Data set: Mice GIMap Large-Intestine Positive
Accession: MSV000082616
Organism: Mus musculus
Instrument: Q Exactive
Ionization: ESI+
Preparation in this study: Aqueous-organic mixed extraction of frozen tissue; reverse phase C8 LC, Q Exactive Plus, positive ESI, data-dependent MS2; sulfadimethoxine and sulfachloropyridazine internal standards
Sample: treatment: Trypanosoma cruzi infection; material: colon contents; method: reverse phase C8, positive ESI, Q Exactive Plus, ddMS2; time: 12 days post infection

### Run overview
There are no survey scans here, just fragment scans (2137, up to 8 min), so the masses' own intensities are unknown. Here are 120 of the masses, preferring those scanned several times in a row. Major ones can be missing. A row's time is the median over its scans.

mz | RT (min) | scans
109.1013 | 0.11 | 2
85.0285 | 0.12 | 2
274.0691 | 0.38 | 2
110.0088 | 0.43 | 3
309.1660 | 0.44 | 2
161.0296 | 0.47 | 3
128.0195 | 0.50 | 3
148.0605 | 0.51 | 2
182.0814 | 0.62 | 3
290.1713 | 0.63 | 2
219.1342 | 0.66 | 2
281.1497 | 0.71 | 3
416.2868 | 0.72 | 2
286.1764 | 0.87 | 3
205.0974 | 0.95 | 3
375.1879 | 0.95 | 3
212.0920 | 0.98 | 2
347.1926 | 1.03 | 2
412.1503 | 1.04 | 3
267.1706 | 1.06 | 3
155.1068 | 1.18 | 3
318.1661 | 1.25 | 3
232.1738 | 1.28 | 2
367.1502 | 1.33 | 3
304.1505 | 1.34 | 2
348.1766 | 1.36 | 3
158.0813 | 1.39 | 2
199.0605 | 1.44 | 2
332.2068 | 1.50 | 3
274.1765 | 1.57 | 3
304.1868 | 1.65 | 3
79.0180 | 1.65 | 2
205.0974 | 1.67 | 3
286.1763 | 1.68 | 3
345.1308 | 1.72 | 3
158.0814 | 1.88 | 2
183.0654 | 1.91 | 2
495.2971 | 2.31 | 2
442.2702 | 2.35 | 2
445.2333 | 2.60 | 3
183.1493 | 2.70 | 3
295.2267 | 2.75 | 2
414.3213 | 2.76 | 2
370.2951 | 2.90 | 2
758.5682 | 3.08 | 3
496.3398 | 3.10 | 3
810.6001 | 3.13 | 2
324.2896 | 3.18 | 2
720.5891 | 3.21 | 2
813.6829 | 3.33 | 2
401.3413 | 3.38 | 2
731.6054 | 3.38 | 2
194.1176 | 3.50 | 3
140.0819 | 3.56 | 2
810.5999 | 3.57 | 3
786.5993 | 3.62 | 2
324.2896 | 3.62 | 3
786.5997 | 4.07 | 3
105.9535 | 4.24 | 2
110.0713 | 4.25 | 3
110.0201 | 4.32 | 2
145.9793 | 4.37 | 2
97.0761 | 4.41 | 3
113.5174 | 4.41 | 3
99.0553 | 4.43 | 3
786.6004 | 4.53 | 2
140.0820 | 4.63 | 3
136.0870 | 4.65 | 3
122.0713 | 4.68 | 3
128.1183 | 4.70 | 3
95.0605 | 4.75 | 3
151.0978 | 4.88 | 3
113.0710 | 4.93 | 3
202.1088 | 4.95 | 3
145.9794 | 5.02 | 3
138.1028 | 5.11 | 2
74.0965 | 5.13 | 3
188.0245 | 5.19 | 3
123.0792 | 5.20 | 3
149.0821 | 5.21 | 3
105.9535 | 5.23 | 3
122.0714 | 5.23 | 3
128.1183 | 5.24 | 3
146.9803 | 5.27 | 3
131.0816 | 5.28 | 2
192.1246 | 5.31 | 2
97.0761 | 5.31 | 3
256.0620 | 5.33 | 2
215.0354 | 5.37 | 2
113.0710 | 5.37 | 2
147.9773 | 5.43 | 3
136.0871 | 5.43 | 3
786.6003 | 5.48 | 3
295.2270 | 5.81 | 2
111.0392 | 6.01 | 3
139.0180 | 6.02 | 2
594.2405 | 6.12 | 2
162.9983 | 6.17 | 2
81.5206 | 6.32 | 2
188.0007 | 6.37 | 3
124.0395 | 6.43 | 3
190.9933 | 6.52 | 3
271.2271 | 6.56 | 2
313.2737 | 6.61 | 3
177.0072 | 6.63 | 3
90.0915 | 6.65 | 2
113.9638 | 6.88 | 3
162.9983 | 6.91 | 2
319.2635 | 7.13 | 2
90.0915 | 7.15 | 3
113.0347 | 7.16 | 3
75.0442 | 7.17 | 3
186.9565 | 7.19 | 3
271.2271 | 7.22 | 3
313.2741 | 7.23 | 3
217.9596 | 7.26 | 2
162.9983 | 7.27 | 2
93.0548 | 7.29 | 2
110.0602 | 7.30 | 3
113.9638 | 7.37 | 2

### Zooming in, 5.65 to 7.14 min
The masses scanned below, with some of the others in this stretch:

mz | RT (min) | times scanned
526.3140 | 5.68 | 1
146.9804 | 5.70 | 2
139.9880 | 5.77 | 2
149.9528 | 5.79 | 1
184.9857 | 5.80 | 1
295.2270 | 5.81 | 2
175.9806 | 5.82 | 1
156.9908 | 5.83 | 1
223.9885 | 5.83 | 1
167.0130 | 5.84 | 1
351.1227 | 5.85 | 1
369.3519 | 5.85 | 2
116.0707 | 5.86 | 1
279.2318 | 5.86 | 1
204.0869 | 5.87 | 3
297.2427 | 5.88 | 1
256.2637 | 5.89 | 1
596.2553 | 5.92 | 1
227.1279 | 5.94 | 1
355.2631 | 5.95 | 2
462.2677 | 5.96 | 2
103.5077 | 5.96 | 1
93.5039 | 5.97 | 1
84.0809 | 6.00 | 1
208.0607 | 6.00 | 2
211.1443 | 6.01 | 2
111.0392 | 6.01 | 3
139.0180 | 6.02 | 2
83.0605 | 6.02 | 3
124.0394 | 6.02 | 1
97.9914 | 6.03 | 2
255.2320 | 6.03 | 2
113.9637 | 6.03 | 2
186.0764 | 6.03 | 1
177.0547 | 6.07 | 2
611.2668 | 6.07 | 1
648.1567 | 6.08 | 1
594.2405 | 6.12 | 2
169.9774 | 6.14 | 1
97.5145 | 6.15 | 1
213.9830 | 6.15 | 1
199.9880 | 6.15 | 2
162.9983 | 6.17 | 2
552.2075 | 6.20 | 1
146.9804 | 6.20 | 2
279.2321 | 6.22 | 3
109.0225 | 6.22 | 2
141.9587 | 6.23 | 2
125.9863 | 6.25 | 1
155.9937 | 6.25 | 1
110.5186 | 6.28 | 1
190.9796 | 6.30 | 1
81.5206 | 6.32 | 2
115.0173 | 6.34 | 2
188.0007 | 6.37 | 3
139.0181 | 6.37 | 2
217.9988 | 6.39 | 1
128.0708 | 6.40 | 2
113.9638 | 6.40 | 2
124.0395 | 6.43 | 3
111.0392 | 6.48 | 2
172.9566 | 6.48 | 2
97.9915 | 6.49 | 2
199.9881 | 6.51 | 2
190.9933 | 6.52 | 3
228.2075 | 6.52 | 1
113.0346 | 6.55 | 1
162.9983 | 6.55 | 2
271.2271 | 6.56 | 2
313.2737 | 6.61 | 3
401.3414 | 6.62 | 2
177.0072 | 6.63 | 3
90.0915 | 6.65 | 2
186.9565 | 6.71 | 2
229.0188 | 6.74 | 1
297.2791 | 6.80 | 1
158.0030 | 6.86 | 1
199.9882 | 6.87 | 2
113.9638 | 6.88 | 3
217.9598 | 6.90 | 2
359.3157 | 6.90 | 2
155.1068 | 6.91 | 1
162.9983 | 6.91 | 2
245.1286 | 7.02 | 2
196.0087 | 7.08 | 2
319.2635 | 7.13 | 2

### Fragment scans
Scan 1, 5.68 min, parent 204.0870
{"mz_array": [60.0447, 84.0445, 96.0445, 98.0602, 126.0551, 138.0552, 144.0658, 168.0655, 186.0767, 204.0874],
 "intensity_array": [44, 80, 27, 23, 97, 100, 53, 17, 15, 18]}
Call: Ion formula C8H14NO5+; adduct and structure open. Confidence 1.00. Class: Organooxygen compounds.
Peaks:
60.0447 C2H6NO+
84.0445 C4H6NO+
96.0445 C5H6NO+
98.0602 C5H8NO+
126.0551 C6H8NO2+
138.0552 C7H8NO2+
144.0658 C6H10NO3+
168.0655 C8H10NO3+
186.0767 C8H12NO4+
204.0874 C8H14NO5+ (precursor)

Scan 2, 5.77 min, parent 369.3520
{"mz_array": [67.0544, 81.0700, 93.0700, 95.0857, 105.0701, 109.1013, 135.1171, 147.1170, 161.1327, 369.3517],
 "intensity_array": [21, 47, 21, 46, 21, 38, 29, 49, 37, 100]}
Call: Ion formula C27H45+; adduct and structure open. Confidence 1.00. Class: Steroids and steroid derivatives.
Peaks:
67.0544 C5H7+
81.0700 C6H9+
93.0700 C7H9+
95.0857 C7H11+
105.0701 C8H9+
109.1013 C8H13+
135.1171 C10H15+
147.1170 C11H15+
161.1327 C12H17+
369.3517 C27H45+ (precursor)

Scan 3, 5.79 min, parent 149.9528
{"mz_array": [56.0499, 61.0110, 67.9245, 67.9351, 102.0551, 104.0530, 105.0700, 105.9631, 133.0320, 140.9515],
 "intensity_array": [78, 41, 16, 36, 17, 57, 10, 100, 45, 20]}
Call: Reads as inorganic or metal-containing ion. A better scan would help confirm this. Confidence 0.78.

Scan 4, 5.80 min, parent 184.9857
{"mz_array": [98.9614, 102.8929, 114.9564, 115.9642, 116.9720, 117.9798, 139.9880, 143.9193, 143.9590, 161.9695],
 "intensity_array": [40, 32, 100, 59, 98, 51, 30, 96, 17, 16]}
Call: Reads as inorganic or metal-containing ion. Confidence 0.80.

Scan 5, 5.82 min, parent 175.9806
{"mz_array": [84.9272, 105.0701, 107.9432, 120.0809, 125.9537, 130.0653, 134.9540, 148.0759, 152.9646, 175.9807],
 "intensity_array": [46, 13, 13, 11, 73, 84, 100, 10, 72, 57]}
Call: Reads as inorganic or metal-containing ion. Confidence 0.80.

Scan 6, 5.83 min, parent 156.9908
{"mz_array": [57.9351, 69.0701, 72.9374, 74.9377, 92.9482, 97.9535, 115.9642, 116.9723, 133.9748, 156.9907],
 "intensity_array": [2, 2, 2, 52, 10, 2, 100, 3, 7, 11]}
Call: Reads as inorganic or metal-containing ion. Confidence 0.80.

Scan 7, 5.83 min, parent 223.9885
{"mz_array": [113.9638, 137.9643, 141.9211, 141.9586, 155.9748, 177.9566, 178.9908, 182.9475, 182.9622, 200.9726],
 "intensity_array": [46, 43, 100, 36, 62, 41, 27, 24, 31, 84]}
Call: Reads as inorganic or metal-containing ion. Confidence 0.80.

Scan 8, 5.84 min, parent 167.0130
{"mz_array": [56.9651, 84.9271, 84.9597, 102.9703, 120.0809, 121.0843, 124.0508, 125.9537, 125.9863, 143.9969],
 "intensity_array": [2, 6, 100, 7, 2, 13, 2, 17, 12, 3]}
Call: Reads as inorganic or metal-containing ion. Confidence 0.80.

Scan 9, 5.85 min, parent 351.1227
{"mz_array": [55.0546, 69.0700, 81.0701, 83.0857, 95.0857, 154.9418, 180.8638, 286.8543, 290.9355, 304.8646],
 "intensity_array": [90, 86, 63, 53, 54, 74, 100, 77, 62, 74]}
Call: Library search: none. No formula scored well. By mass alone: 95.0857 C7H11+, 83.0857 C6H11+, 81.0701 C6H9+, 69.0700 C5H9+, 55.0546 C4H7+.

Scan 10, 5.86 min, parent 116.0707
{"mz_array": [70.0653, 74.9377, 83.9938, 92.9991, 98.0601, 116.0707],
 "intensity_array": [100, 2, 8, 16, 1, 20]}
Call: [M+H]+ of C5H9NO2, probably Proline, O=C(O)C1CCCN1. Confidence 0.74. Class: Carboxylic acids and derivatives.
Candidates for C5H9NO2 [M+H]+, with the chance of each:
Proline, O=C(O)C1CCCN1 (74%)
2-(prop-1-enylamino)acetic acid, CC=CNCC(=O)O (5%)
2-iminopentanoic acid, CCCC(=N)C(=O)O (4%)
something else (17%)
Peaks:
70.0653 C4H8N+ pyrrolinium (proline/pyrrolidine immonium)
116.0707 C5H10NO2+ (precursor)

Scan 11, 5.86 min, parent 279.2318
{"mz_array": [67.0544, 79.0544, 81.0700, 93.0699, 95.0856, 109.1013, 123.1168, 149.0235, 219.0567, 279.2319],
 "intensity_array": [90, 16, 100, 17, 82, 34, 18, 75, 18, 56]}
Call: Formula only (level 4): ion C18H31O2+; adduct uncertain.
Peaks:
67.0544 C5H7+
79.0544 C6H7+
81.0700 C6H9+
93.0699 C7H9+
95.0856 C7H11+
109.1013 C8H13+
123.1168 C9H15+
279.2319 C18H31O2+ (precursor)

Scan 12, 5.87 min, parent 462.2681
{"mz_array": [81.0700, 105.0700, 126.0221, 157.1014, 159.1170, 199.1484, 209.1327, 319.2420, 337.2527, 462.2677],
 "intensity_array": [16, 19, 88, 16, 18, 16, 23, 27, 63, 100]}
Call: Level 3: related to the [M+H-2H2O]+ ion of Taurocholic acid, CC(CCC(=O)NCCS(=O)(=O)O)C1CCC2C3C(O)CC4CC(O)CCC4(C)C3CC(O)C12C, with -H2O (-18.0106 Da). Ion formula C26H40NO4S+. The formula is firmer than the structure.
Peaks:
81.0700 C6H9+
105.0700 C8H9+
126.0221 C2H8NO3S+
157.1014 C12H13+
159.1170 C12H15+
199.1484 C15H19+
209.1327 C16H17+
319.2420 C24H31+
337.2527 C24H33O+
462.2677 C26H40NO4S+ (precursor)

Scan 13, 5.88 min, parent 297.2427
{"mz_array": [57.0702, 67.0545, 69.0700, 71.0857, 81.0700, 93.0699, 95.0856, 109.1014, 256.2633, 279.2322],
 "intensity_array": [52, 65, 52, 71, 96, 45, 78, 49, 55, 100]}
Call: Ion formula C18H33O3+; adduct and structure open. Confidence 1.00.
Peaks:
57.0702 C4H9+
67.0545 C5H7+
69.0700 C5H9+
71.0857 C5H11+
81.0700 C6H9+
93.0699 C7H9+
95.0856 C7H11+
109.1014 C8H13+
279.2322 C18H31O2+

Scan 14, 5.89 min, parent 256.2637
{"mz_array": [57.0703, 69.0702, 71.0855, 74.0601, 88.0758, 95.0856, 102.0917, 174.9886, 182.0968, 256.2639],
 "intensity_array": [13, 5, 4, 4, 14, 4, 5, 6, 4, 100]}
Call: Ion formula C16H34NO+; adduct and structure open. Confidence 0.99.
Candidates for C16H33NO [M+H]+, with the chance of each:
Palmitamide, CCCCCCCCCCCCCCCC(N)=O (28%)
something else (72%)
Peaks:
57.0703 C4H9+
69.0702 C5H9+
71.0855 C5H11+
74.0601 C3H8NO+
88.0758 C4H10NO+
95.0856 C7H11+
102.0917 C5H12NO+
256.2639 C16H34NO+ (precursor)

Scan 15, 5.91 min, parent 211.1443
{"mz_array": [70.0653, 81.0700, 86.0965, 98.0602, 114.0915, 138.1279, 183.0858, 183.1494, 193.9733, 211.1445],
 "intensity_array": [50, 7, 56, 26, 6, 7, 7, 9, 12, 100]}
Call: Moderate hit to Cyclo(proline-leucine), CC(C)CC1NC(=O)C2CCCN2C1=O; C11H18N2O2 as [M+H]+. The formula is firmer than the structure. Class: Carboxylic acids and derivatives.
Peaks:
70.0653 C4H8N+
86.0965 C5H12N+
98.0602 C5H8NO+
114.0915 C6H12NO+
138.1279 C9H16N+
183.1494 C10H19N2O+
211.1445 C11H19N2O2+ (precursor)

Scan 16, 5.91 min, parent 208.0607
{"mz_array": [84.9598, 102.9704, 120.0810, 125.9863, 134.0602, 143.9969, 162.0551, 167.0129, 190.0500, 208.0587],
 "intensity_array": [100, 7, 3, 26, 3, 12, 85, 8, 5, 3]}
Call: Likely formula C10H9NO4 ([M+H]+, ion C10H10NO4+). Much of the strong signal is not assigned to this ion.

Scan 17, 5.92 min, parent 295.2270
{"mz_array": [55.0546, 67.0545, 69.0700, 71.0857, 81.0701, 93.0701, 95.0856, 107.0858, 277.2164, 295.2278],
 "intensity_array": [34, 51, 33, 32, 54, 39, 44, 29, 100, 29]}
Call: Ion formula C18H31O3+; adduct and structure open. Confidence 1.00.
Peaks:
55.0546 C4H7+
67.0545 C5H7+
69.0700 C5H9+
71.0857 C5H11+
81.0701 C6H9+
93.0701 C7H9+
95.0856 C7H11+
107.0858 C8H11+
277.2164 C18H29O2+
295.2278 C18H31O3+ (precursor)

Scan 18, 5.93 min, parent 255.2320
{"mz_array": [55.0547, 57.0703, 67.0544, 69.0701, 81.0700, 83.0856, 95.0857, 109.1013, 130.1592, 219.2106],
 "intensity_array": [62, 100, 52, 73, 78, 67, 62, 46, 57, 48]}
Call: [M+H]+ of FA 16:1, C16H30O2; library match, given at the level the spectrum supports. Double-bond position and branching are not determined. Compound class: fatty acid.
Peaks:
55.0547 C4H7+
57.0703 C4H9+
67.0544 C5H7+
69.0701 C5H9+
81.0700 C6H9+
83.0856 C6H11+
95.0857 C7H11+
109.1013 C8H13+

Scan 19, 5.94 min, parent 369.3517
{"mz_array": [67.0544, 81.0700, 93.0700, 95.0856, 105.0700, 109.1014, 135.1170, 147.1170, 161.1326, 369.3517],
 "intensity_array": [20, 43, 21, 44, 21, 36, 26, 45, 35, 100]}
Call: Ion formula C27H45+; adduct and structure open. Confidence 1.00. Class: Steroids and steroid derivatives.
Peaks:
67.0544 C5H7+
81.0700 C6H9+
93.0700 C7H9+
95.0856 C7H11+
105.0700 C8H9+
109.1014 C8H13+
135.1170 C10H15+
147.1170 C11H15+
161.1326 C12H17+
369.3517 C27H45+ (precursor)

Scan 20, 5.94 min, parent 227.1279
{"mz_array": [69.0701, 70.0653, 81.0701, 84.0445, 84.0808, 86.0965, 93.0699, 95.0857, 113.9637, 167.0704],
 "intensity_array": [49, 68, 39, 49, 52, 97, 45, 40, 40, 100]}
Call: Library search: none. No formula scored well. Losses from the precursor: C5H8O4 to 95.0857, C6H10O4 to 81.0701. By mass alone: 95.0857 C7H11+, 93.0699 C7H9+, 86.0965 C5H12N+, 84.0808 C5H10N+, 81.0701 C6H9+, 70.0653 C4H8N+, 69.0701 C5H9+.

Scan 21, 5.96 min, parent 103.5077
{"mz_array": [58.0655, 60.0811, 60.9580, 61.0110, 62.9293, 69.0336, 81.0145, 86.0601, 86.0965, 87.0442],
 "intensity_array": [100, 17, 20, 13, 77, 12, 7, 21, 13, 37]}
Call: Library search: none. No formula scored well.

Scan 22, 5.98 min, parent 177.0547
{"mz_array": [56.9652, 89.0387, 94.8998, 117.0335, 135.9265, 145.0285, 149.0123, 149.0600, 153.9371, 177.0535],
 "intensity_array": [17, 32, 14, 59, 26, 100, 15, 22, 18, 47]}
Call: Likely formula C10H8O3 ([M+H]+, ion C10H9O3+). Confidence 0.90.
Peaks:
89.0387 C7H5+
117.0335 C8H5O+
145.0285 C9H5O2+
149.0600 C9H9O2+
177.0535 C10H9O3+ (precursor)

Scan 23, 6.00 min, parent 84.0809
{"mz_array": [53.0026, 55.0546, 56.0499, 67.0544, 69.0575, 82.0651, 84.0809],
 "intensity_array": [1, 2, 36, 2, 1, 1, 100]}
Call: Ion formula C5H10N+; adduct and structure open. Confidence 1.00.
Peaks:
55.0546 C4H7+
56.0499 C3H6N+
67.0544 C5H7+
84.0809 C5H10N+ (precursor)

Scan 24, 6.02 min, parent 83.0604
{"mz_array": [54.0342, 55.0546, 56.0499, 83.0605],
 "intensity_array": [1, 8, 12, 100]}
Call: Likely formula C4H6N2 ([M+H]+, ion C4H7N2+). Confidence 0.91.
Candidates for C4H6N2 [M+H]+, with the chance of each:
Fomepizole, Cc1cn[nH]c1 (18%)
4-methylimidazole, Cc1cnc[nH]1 (4%)
something else (78%)
Peaks:
54.0342 C3H4N+
56.0499 C3H6N+
83.0605 C4H7N2+ (precursor)

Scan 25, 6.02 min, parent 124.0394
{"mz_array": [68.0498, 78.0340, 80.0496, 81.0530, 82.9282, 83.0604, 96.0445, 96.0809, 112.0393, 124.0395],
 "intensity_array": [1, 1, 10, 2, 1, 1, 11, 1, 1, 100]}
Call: Ion formula C6H6NO2+; adduct and structure open. Confidence 1.00. Class: Pyridines and derivatives.
Peaks:
68.0498 C4H6N+
78.0340 C5H4N+
80.0496 C5H6N+
96.0445 C5H6NO+
124.0395 C6H6NO2+ (precursor)

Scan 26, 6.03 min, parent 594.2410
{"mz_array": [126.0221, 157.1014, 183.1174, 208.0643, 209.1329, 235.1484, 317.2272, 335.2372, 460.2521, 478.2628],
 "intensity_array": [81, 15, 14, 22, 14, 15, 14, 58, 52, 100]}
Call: Likely formula C26H43NO10S2 ([M+H]+, ion C26H44NO10S2+). Confidence 0.79. Class: Steroids and steroid derivatives.
Candidates for C26H43NO10S2 [M+H]+, with the chance of each:
CC(CCC(=O)NCCS(=O)(=O)O)C1CCC2C3C(=O)CC4CC(OS(=O)(=O)O)CCC4(C)C3CC(O)C12C (in silico) (14%)
something else (86%)
Peaks:
126.0221 C2H8NO3S+
157.1014 C12H13+
183.1174 C14H15+
208.0643 C7H14NO4S+
209.1329 C16H17+
235.1484 C18H19+
317.2272 C24H29+
335.2372 C24H31O+

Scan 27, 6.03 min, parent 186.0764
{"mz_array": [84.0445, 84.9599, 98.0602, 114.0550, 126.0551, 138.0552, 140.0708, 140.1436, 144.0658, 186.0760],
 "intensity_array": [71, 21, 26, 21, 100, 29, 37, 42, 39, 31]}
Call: Ion formula C8H12NO4+; adduct and structure open. Confidence 1.00.
Candidates, with the chance of each:
CC(=O)NC1C2OCC(O2)C(O)C1O as [M+H-H2O]+ (8%)
N-Acetyl-D-Mannosamine, CC(=O)NC(C=O)C(O)C(O)C(O)CO as [M+H-2H2O]+ (3%)
something else (89%)
Peaks:
84.0445 C4H6NO+
98.0602 C5H8NO+
114.0550 C5H8NO2+
126.0551 C6H8NO2+
138.0552 C7H8NO2+
140.0708 C7H10NO2+
144.0658 C6H10NO3+
186.0760 C8H12NO4+ (precursor)

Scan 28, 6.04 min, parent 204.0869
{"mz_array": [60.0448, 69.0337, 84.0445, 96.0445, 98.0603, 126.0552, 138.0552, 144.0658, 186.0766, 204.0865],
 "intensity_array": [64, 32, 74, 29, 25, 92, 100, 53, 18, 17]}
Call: Ion formula C8H14NO5+; adduct and structure open. Confidence 1.00. Class: Organooxygen compounds.
Peaks:
60.0448 C2H6NO+
69.0337 C4H5O+
84.0445 C4H6NO+
96.0445 C5H6NO+
98.0603 C5H8NO+
126.0552 C6H8NO2+
138.0552 C7H8NO2+
144.0658 C6H10NO3+
186.0766 C8H12NO4+
204.0865 C8H14NO5+ (precursor)

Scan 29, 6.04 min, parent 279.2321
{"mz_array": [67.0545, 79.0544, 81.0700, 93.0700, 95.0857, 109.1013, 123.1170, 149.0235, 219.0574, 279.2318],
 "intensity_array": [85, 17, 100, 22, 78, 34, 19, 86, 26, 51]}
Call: Level 4: C18H31O2+.
Peaks:
67.0545 C5H7+
79.0544 C6H7+
81.0700 C6H9+
93.0700 C7H9+
95.0857 C7H11+
109.1013 C8H13+
123.1170 C9H15+
279.2318 C18H31O2+ (precursor)

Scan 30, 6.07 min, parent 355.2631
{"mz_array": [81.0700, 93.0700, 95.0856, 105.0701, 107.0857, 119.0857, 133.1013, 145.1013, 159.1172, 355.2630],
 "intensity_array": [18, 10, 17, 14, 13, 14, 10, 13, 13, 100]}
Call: Ion formula C24H35O2+; adduct and structure open. Confidence 1.00. Class: Steroids and steroid derivatives.
Peaks:
81.0700 C6H9+
93.0700 C7H9+
95.0856 C7H11+
105.0701 C8H9+
107.0857 C8H11+
119.0857 C9H11+
133.1013 C10H13+
145.1013 C11H13+
159.1172 C12H15+
355.2630 C24H35O2+ (precursor)

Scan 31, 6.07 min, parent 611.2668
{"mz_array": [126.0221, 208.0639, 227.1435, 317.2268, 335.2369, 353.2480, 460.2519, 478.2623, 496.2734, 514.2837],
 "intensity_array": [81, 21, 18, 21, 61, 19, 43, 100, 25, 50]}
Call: Comes out with scan 26, and the two masses fit one molecule, C26H43NO10S2, as [M+H]+ there and [M+NH4]+ here. So this ion is probably C26H47N2O10S2+.
Candidates for C26H43NO10S2 [M+NH4]+, with the chance of each:
CC(CCC(=O)NCCS(=O)(=O)O)C1CCC2C3C(=O)CC4CC(OS(=O)(=O)O)CCC4(C)C3CC(O)C12C (in silico) (6%)
CC(CCC(=O)NCCS(=O)(=O)O)C1CCC2C3C(OS(=O)(=O)O)CC4CC(=O)CCC4(C)C3CC(O)C12C (in silico) (4%)
something else (90%)
Peaks:
126.0221 C2H8NO3S+
208.0639 C7H14NO4S+
227.1435 C16H19O+
514.2837 C26H44NO7S+

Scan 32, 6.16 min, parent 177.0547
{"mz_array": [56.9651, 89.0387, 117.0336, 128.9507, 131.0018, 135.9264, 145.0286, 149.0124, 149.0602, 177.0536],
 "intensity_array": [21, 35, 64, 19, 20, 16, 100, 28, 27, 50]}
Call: Likely formula C10H8O3 ([M+H]+, ion C10H9O3+). Confidence 0.90.
Peaks:
89.0387 C7H5+
117.0336 C8H5O+
145.0286 C9H5O2+
149.0602 C9H9O2+
177.0536 C10H9O3+ (precursor)

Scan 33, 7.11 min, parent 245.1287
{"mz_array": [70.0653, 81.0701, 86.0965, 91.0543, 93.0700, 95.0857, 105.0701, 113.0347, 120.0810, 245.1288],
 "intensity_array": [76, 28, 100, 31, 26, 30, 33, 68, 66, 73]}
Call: Likely formula C14H16N2O2 ([M+H]+, ion C14H17N2O2+). Confidence 0.94. Class: Carboxylic acids and derivatives.
Candidates for C14H16N2O2 [M+H]+, with the chance of each:
cyclo(L-Phe-D-Pro), O=C1NC(Cc2ccccc2)C(=O)N2CCCC12 (21%)
6-benzyl-1-prop-2-enylpiperazine-2,5-dione, C=CCN1C(=O)CNC(=O)C1Cc1ccccc1 (4%)
O=C1NC(=O)C(Cc2ccccc2)N2CCCC12 (3%)
something else (72%)
Peaks:
70.0653 C4H8N+
81.0701 C6H9+
86.0965 C5H12N+
91.0543 C7H7+
93.0700 C7H9+
95.0857 C7H11+
105.0701 C8H9+
113.0347 C4H5N2O2+
120.0810 C8H10N+
245.1288 C14H17N2O2+ (precursor)

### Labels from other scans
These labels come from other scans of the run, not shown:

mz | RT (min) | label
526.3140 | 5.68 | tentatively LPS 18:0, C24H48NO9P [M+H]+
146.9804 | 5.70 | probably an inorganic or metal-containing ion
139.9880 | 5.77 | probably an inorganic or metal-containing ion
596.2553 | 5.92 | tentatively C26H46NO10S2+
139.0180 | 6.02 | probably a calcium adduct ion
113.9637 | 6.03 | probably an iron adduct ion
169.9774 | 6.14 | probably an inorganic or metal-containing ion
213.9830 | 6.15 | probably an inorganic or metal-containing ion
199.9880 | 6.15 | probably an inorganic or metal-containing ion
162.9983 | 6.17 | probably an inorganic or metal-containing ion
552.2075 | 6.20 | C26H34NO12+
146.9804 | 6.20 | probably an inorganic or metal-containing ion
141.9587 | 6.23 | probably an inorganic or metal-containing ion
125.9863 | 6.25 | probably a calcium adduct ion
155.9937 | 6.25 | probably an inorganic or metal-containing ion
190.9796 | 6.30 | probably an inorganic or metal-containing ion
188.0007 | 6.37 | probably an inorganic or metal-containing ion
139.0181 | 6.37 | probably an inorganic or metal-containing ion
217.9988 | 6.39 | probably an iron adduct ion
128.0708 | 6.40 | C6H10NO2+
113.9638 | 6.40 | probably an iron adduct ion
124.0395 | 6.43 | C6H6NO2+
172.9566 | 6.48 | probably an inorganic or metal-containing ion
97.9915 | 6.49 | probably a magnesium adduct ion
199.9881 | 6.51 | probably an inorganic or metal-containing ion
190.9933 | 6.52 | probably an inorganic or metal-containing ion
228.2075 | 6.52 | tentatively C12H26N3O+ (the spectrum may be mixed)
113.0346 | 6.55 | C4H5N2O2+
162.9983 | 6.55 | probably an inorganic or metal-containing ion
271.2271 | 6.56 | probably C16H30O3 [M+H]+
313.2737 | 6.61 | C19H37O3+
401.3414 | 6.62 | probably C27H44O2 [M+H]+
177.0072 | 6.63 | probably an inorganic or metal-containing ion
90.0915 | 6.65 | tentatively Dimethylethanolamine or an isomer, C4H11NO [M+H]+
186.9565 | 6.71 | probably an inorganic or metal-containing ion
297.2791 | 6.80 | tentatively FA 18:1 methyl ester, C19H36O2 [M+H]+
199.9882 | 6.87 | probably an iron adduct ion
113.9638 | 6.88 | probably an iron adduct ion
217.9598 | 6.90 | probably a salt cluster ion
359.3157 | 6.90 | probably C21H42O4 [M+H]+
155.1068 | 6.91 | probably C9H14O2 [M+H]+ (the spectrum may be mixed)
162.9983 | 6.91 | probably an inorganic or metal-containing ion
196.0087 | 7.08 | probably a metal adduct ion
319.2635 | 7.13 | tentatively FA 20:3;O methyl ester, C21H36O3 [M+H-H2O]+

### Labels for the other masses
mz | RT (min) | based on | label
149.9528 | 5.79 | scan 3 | probably an inorganic or metal-containing ion
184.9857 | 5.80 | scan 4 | probably an inorganic or metal-containing ion
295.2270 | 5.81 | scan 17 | C18H31O3+
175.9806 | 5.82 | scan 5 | probably an inorganic or metal-containing ion
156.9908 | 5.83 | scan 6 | probably an inorganic or metal-containing ion
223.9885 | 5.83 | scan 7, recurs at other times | probably an inorganic or metal-containing ion (perhaps background, or a peak's tail)
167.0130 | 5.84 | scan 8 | probably an inorganic or metal-containing ion
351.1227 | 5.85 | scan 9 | unknown
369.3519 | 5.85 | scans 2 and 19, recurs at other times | C27H45+ (perhaps background, or a peak's tail)
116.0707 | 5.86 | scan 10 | likely Proline, C5H9NO2 [M+H]+
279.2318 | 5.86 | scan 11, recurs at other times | C18H31O2+ (perhaps background, or a peak's tail)
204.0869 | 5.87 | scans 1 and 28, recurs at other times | C8H14NO5+ (perhaps background, or a peak's tail)
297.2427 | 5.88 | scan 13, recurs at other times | C18H33O3+ (perhaps background, or a peak's tail)
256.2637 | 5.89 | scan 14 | C16H34NO+
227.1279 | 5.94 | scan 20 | unknown
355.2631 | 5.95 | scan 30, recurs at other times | C24H35O2+ (perhaps background, or a peak's tail)
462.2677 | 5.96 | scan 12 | C26H40NO4S+
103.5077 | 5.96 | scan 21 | unknown
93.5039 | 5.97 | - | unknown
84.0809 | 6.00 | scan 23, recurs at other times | C5H10N+ (perhaps background, or a peak's tail)
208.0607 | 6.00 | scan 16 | probably C10H9NO4 [M+H]+ (the spectrum may be mixed)
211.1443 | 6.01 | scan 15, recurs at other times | tentatively Cyclo(proline-leucine) or an isomer, C11H18N2O2 [M+H]+ (perhaps background, or a peak's tail)
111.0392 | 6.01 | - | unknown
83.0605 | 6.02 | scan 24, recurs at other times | probably C4H6N2 [M+H]+ (perhaps background, or a peak's tail)
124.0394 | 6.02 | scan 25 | C6H6NO2+
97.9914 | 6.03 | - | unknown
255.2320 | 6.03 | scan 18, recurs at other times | putatively FA 16:1, C16H30O2 [M+H]+ (perhaps background, or a peak's tail)
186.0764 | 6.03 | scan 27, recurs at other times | C8H12NO4+ (perhaps background, or a peak's tail)
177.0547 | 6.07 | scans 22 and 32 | probably C10H8O3 [M+H]+
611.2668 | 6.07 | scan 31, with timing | probably [M+NH4]+ of the molecule that gives 594.2405 (C26H43NO10S2)
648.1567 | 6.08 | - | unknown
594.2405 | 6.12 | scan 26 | probably C26H43NO10S2 [M+H]+
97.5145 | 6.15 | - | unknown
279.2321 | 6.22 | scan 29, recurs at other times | C18H31O2+ (perhaps background, or a peak's tail)
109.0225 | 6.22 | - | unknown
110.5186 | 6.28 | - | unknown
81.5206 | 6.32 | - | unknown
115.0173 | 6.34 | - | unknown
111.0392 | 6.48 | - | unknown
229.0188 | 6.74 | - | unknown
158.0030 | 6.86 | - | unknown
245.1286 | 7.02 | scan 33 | probably C14H16N2O2 [M+H]+

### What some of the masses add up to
- At 6.12 min, 2 masses probably come from one molecule, C26H43NO10S2: 594.2405 [M+H]+ and 611.2668 [M+NH4]+.